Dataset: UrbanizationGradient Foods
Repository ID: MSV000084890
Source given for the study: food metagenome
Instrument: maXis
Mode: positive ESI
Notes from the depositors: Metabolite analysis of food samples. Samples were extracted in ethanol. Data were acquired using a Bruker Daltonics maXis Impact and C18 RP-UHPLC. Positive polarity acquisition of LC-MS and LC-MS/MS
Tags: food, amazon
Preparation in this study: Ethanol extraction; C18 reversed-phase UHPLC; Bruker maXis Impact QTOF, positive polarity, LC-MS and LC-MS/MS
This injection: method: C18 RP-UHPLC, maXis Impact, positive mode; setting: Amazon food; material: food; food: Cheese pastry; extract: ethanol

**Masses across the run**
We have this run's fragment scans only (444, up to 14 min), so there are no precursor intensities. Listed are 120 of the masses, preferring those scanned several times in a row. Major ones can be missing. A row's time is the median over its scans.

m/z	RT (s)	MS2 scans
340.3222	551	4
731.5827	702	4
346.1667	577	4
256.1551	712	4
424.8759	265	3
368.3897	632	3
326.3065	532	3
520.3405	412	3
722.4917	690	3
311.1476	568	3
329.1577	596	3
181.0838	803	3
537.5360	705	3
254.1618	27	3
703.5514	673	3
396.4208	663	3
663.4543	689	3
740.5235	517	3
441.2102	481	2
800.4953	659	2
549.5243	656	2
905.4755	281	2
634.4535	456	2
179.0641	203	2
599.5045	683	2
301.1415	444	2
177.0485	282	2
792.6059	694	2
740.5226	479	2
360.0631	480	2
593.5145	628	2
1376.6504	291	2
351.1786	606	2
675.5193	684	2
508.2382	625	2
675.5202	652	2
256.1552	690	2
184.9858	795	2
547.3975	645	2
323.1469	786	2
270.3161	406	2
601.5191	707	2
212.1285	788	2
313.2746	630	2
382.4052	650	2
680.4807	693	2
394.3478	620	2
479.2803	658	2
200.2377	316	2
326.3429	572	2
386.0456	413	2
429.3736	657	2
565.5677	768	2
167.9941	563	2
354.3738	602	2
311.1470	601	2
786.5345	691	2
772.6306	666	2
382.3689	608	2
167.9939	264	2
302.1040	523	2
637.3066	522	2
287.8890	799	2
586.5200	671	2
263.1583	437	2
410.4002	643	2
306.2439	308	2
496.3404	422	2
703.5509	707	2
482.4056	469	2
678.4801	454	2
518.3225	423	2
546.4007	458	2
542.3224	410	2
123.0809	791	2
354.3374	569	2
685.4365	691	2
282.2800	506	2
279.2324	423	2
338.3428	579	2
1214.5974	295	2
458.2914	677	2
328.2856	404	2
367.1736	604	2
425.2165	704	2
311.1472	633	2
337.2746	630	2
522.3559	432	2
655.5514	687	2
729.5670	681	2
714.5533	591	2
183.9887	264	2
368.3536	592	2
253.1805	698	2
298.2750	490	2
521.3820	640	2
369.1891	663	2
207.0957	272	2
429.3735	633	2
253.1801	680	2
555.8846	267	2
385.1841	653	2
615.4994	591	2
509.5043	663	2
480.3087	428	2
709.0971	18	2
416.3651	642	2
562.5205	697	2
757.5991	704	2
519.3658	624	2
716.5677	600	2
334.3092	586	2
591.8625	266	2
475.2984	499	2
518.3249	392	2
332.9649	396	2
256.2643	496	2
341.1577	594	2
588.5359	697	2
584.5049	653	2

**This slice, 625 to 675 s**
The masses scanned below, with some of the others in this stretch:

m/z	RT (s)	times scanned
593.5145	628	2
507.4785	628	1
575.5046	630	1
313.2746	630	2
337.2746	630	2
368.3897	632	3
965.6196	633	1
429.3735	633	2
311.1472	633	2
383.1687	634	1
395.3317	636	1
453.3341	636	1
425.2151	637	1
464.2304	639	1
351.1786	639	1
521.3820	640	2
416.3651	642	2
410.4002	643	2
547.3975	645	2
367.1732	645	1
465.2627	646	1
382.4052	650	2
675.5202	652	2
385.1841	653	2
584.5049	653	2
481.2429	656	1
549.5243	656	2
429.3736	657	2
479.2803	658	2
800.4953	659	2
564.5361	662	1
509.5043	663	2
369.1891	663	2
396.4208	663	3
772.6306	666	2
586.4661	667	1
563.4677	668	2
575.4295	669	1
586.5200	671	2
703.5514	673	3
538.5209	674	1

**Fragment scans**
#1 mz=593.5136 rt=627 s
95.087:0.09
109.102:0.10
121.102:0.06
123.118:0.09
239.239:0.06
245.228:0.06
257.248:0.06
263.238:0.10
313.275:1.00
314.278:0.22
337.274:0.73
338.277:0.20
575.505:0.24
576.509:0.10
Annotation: Tentative composition C37H69O5+.

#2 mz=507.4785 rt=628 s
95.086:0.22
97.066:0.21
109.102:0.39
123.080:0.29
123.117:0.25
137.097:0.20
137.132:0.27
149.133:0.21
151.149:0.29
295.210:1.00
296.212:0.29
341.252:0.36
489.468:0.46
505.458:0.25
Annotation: Neutral losses: H2O to 489.468. Small ions: 151.149 C11H19+, 137.132 C10H17+, 123.117 C9H15+, 109.102 C8H13+, 95.086 C7H11+.

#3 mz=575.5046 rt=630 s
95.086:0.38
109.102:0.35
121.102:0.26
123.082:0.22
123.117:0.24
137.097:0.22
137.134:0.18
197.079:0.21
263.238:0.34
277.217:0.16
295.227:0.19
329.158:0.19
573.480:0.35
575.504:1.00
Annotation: Composition C37H67O4+; not identified further.

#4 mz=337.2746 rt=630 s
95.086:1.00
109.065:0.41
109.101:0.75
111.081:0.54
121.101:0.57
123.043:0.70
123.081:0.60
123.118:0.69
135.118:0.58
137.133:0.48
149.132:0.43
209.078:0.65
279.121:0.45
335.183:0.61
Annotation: Composition C21H37O3+; not identified further.
Structure candidates for C21H36O3 [M+H]+, most likely first: 0.36 Pregnanetriol, CC(O)C1(O)CCC2C3CCC4CC(O)CCC4(C)C3CCC21C; 0.64 something else

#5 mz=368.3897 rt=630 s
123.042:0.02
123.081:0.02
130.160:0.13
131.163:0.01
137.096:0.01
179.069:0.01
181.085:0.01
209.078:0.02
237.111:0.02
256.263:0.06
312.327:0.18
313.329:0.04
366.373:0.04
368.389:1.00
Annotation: Likely formula C24H49NO ([M+H]+, ion C24H50NO+). Likely class: Fatty Acyls.
Structure candidates for C24H49NO [M+H]+, most likely first: 0.29 N,N-dibutylhexadecanamide, CCCCCCCCCCCCCCCC(=O)N(CCCC)CCCC; 0.10 CCCCCCCCCCCCCCCC(=O)N(CC(C)C)CC(C)C (in silico); 0.61 something else

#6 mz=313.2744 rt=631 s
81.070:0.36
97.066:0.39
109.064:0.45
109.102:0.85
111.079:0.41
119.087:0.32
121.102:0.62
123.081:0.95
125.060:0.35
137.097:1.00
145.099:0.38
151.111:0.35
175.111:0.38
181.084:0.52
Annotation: Composition C19H37O3+; not identified further. A better scan would help confirm this.

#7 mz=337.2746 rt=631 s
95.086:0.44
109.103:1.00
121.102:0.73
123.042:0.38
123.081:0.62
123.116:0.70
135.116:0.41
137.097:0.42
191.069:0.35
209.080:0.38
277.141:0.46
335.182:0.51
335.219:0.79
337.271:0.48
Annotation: Composition C21H37O3+; not identified further.

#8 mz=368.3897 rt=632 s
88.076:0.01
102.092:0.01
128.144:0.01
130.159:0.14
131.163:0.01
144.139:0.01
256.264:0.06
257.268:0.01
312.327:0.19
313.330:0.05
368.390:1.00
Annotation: Likely formula C24H49NO ([M+H]+, ion C24H50NO+).
Structure candidates for C24H49NO [M+H]+, most likely first: 0.29 N,N-dibutylhexadecanamide, CCCCCCCCCCCCCCCC(=O)N(CCCC)CCCC; 0.10 CCCCCCCCCCCCCCCC(=O)N(CC(C)C)CC(C)C (in silico); 0.61 something else

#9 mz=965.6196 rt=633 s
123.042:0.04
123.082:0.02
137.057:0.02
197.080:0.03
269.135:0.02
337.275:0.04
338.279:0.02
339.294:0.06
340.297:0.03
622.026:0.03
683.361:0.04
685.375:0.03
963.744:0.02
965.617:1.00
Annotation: No annotation.

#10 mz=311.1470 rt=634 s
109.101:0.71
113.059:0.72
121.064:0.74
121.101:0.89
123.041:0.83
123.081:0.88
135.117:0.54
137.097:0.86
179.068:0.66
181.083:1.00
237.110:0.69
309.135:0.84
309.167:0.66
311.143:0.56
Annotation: Small ions: 137.097 C9H13O+, 135.117 C10H15+, 109.101 C8H13+.

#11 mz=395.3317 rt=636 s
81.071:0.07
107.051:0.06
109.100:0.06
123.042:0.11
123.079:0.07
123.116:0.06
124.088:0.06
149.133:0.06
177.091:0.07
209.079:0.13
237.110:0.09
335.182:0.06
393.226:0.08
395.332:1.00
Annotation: Small ions: 149.133 C11H17+, 123.116 C9H15+, 81.071 C6H9+.

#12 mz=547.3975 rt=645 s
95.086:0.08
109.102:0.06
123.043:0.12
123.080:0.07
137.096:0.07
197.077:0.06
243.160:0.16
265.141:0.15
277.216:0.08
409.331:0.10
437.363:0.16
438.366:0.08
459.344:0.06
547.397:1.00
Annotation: Small ions: 109.102 C8H13+, 95.086 C7H11+.

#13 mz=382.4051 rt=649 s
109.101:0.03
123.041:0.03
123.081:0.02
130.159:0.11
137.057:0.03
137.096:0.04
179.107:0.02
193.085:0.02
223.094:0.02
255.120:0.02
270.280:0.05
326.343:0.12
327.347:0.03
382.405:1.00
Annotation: Tentative composition C25H52NO+.

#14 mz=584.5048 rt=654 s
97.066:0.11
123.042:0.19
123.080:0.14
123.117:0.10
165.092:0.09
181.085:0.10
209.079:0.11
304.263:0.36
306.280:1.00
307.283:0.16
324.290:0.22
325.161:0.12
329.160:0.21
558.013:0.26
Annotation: Small ions: 165.092 C10H13O2+, 123.117 C9H15+, 97.066 C6H9O+.

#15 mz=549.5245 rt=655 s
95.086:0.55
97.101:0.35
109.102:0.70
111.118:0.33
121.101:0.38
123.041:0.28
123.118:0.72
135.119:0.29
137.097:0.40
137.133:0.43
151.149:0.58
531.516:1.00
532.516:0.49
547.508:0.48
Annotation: Level 4: C36H69O3+.

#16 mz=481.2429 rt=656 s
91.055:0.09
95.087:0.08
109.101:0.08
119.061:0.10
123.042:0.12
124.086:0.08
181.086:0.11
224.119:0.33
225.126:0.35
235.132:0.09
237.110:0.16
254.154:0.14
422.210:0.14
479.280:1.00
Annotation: Tentative composition C23H38NaO9+.

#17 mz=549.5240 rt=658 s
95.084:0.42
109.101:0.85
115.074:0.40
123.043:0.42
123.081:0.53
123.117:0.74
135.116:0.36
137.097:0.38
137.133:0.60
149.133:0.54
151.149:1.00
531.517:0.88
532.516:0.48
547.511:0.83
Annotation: Precursor ion composition C36H69O3+; no structure assigned.

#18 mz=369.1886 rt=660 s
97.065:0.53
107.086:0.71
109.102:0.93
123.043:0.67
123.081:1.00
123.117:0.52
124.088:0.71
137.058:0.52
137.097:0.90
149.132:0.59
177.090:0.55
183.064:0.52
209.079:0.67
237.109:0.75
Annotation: Small ions: 123.117 C9H15+, 107.086 C8H11+, 97.065 C6H9O+.

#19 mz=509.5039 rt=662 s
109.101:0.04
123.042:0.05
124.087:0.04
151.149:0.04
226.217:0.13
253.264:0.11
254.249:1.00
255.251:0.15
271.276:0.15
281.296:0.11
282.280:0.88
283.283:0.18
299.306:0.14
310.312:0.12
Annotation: Likely formula C32H64N2O2 ([M+H]+, ion C32H65N2O2+). Likely class: Fatty Acyls.
Structure candidates for C32H64N2O2 [M+H]+, most likely first: 0.50 N-[2-(tetradecanoylamino)ethyl]hexadecanamide, CCCCCCCCCCCCCCCC(=O)NCCNC(=O)CCCCCCCCCCCCC; 0.50 something else

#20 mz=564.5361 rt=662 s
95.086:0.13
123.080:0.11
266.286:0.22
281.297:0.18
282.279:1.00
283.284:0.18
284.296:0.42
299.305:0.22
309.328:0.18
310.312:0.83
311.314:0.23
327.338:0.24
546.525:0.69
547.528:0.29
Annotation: Likely formula C36H69NO3 ([M+H]+, ion C36H70NO3+).
Structure candidates for C36H69NO3 [M+H]+, most likely first: 0.12 CCCCCCCCC=CCCCCCCCC(=O)NC(CO)C(=O)CCCCCCCCCCCCCCC (in silico); 0.09 (2-amino-3-hydroxyoctadec-4-enyl) (Z)-octadec-9-enoate, CCCCCCCCC=CCCCCCCCC(=O)OCC(N)C(O)C=CCCCCCCCCCCCCC; 0.79 something else

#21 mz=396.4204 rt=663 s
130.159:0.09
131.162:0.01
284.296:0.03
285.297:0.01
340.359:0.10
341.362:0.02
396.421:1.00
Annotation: Likely formula C26H53NO ([M+H]+, ion C26H54NO+).
Structure candidates for C26H53NO [M+H]+, most likely first: 0.24 N,N-dibutyloctadecanamide, CCCCCCCCCCCCCCCCCC(=O)N(CCCC)CCCC; 0.21 N,N-bis(2-methylpropyl)octadecanamide, CCCCCCCCCCCCCCCCCC(=O)N(CC(C)C)CC(C)C; 0.04 N,N-di(butan-2-yl)octadecanamide, CCCCCCCCCCCCCCCCCC(=O)N(C(C)CC)C(C)CC; 0.51 something else

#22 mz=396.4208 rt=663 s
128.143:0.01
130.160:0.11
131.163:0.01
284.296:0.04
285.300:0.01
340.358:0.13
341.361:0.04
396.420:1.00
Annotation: Likely formula C26H53NO ([M+H]+, ion C26H54NO+).
Structure candidates for C26H53NO [M+H]+, most likely first: 0.24 N,N-dibutyloctadecanamide, CCCCCCCCCCCCCCCCCC(=O)N(CCCC)CCCC; 0.21 N,N-bis(2-methylpropyl)octadecanamide, CCCCCCCCCCCCCCCCCC(=O)N(CC(C)C)CC(C)C; 0.04 N,N-di(butan-2-yl)octadecanamide, CCCCCCCCCCCCCCCCCC(=O)N(C(C)CC)C(C)CC; 0.51 something else

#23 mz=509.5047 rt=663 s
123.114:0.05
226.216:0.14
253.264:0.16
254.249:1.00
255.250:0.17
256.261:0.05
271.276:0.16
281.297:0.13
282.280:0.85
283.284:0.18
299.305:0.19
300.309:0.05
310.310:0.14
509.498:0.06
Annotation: Likely formula C32H64N2O2 ([M+H]+, ion C32H65N2O2+). Likely class: Fatty Acyls.
Structure candidates for C32H64N2O2 [M+H]+, most likely first: 0.50 N-[2-(tetradecanoylamino)ethyl]hexadecanamide, CCCCCCCCCCCCCCCC(=O)NCCNC(=O)CCCCCCCCCCCCC; 0.50 something else

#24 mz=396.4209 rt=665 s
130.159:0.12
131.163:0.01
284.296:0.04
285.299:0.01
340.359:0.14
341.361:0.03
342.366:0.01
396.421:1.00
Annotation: Likely formula C26H53NO ([M+H]+, ion C26H54NO+). Likely class: Fatty Acyls.
Structure candidates for C26H53NO [M+H]+, most likely first: 0.24 N,N-dibutyloctadecanamide, CCCCCCCCCCCCCCCCCC(=O)N(CCCC)CCCC; 0.21 N,N-bis(2-methylpropyl)octadecanamide, CCCCCCCCCCCCCCCCCC(=O)N(CC(C)C)CC(C)C; 0.04 N,N-di(butan-2-yl)octadecanamide, CCCCCCCCCCCCCCCCCC(=O)N(C(C)CC)C(C)CC; 0.51 something else

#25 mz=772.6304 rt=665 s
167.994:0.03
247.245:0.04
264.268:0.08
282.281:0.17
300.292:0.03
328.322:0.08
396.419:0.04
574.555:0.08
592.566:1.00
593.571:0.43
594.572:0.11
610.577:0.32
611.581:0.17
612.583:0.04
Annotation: Likely formula C44H85NO9 ([M+H]+, ion C44H86NO9+). Likely class: Sphingolipids.

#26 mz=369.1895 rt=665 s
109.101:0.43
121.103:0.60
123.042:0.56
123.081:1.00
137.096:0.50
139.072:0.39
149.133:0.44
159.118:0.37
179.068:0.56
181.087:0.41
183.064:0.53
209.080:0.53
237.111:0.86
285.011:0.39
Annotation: Small ions: 159.118 C12H15+, 149.133 C11H17+, 109.101 C8H13+.

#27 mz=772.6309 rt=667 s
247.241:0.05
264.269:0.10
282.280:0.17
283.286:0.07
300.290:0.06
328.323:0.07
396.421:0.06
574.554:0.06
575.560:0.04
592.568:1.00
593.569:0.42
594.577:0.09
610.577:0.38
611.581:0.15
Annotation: Composition C44H86NO9+; not identified further.

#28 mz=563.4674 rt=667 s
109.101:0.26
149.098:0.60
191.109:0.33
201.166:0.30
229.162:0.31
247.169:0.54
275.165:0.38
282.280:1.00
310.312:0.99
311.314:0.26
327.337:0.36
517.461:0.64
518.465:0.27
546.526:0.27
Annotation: Neutral losses: CH2O2 to 517.461. Small ions: 109.101 C8H13+.

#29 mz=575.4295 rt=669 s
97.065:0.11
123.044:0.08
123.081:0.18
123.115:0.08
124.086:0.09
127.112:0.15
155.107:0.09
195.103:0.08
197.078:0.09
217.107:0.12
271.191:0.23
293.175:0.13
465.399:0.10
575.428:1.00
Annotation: Tentative composition C33H60NaO6+.

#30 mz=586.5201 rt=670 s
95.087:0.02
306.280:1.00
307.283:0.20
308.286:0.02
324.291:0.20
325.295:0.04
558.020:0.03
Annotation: Likely formula C38H67NO3 ([M+H]+, ion C38H68NO3+). Likely class: Fatty Acyls.
Structure candidates for C38H67NO3 [M+H]+, most likely first: 0.17 CCCCCC=CCC=CCCCCCCCC(=O)NCCOC(=O)CCCCCCCC=CCC=CCCCCC (in silico); 0.14 CCCCCC=CCC=CCCCCCCCC(=O)N(CCO)C(=O)CCCCCCCC=CCC=CCCCCC; 0.69 something else

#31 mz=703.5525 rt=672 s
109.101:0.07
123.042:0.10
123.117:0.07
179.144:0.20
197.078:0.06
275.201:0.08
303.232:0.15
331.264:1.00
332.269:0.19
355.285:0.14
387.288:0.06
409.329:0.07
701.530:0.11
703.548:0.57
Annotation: Small ions: 123.117 C9H15+, 109.101 C8H13+.

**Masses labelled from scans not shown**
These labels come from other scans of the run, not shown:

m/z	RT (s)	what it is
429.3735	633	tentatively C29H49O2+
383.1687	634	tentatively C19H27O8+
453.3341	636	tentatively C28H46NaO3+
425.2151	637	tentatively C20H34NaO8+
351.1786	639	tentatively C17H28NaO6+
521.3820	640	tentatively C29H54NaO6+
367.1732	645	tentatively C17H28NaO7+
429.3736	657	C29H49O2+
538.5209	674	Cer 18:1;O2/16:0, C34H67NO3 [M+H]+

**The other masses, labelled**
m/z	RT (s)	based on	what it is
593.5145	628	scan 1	tentatively C37H69O5+
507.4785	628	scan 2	unknown
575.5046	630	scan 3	probably C37H67O4+
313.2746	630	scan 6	probably C19H37O3+
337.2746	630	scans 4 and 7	C21H37O3+
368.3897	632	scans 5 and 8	probably C24H49NO [M+H]+
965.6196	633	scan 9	unknown
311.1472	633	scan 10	unknown
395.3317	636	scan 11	unknown
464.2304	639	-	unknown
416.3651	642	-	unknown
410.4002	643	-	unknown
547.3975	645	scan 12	unknown
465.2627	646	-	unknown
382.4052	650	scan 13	tentatively C25H52NO+
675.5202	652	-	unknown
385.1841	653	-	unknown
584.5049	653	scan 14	unknown
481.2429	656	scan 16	tentatively C23H38NaO9+
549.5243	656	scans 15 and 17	C36H69O3+
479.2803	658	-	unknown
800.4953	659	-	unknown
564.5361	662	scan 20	probably C36H69NO3 [M+H]+
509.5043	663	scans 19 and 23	probably C32H64N2O2 [M+H]+
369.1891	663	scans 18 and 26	unknown
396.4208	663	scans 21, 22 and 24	probably C26H53NO [M+H]+
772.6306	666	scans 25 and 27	probably C44H85NO9 [M+H]+
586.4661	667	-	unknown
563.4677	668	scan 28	unknown
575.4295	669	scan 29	tentatively C33H60NaO6+
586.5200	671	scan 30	probably C38H67NO3 [M+H]+
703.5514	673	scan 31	unknown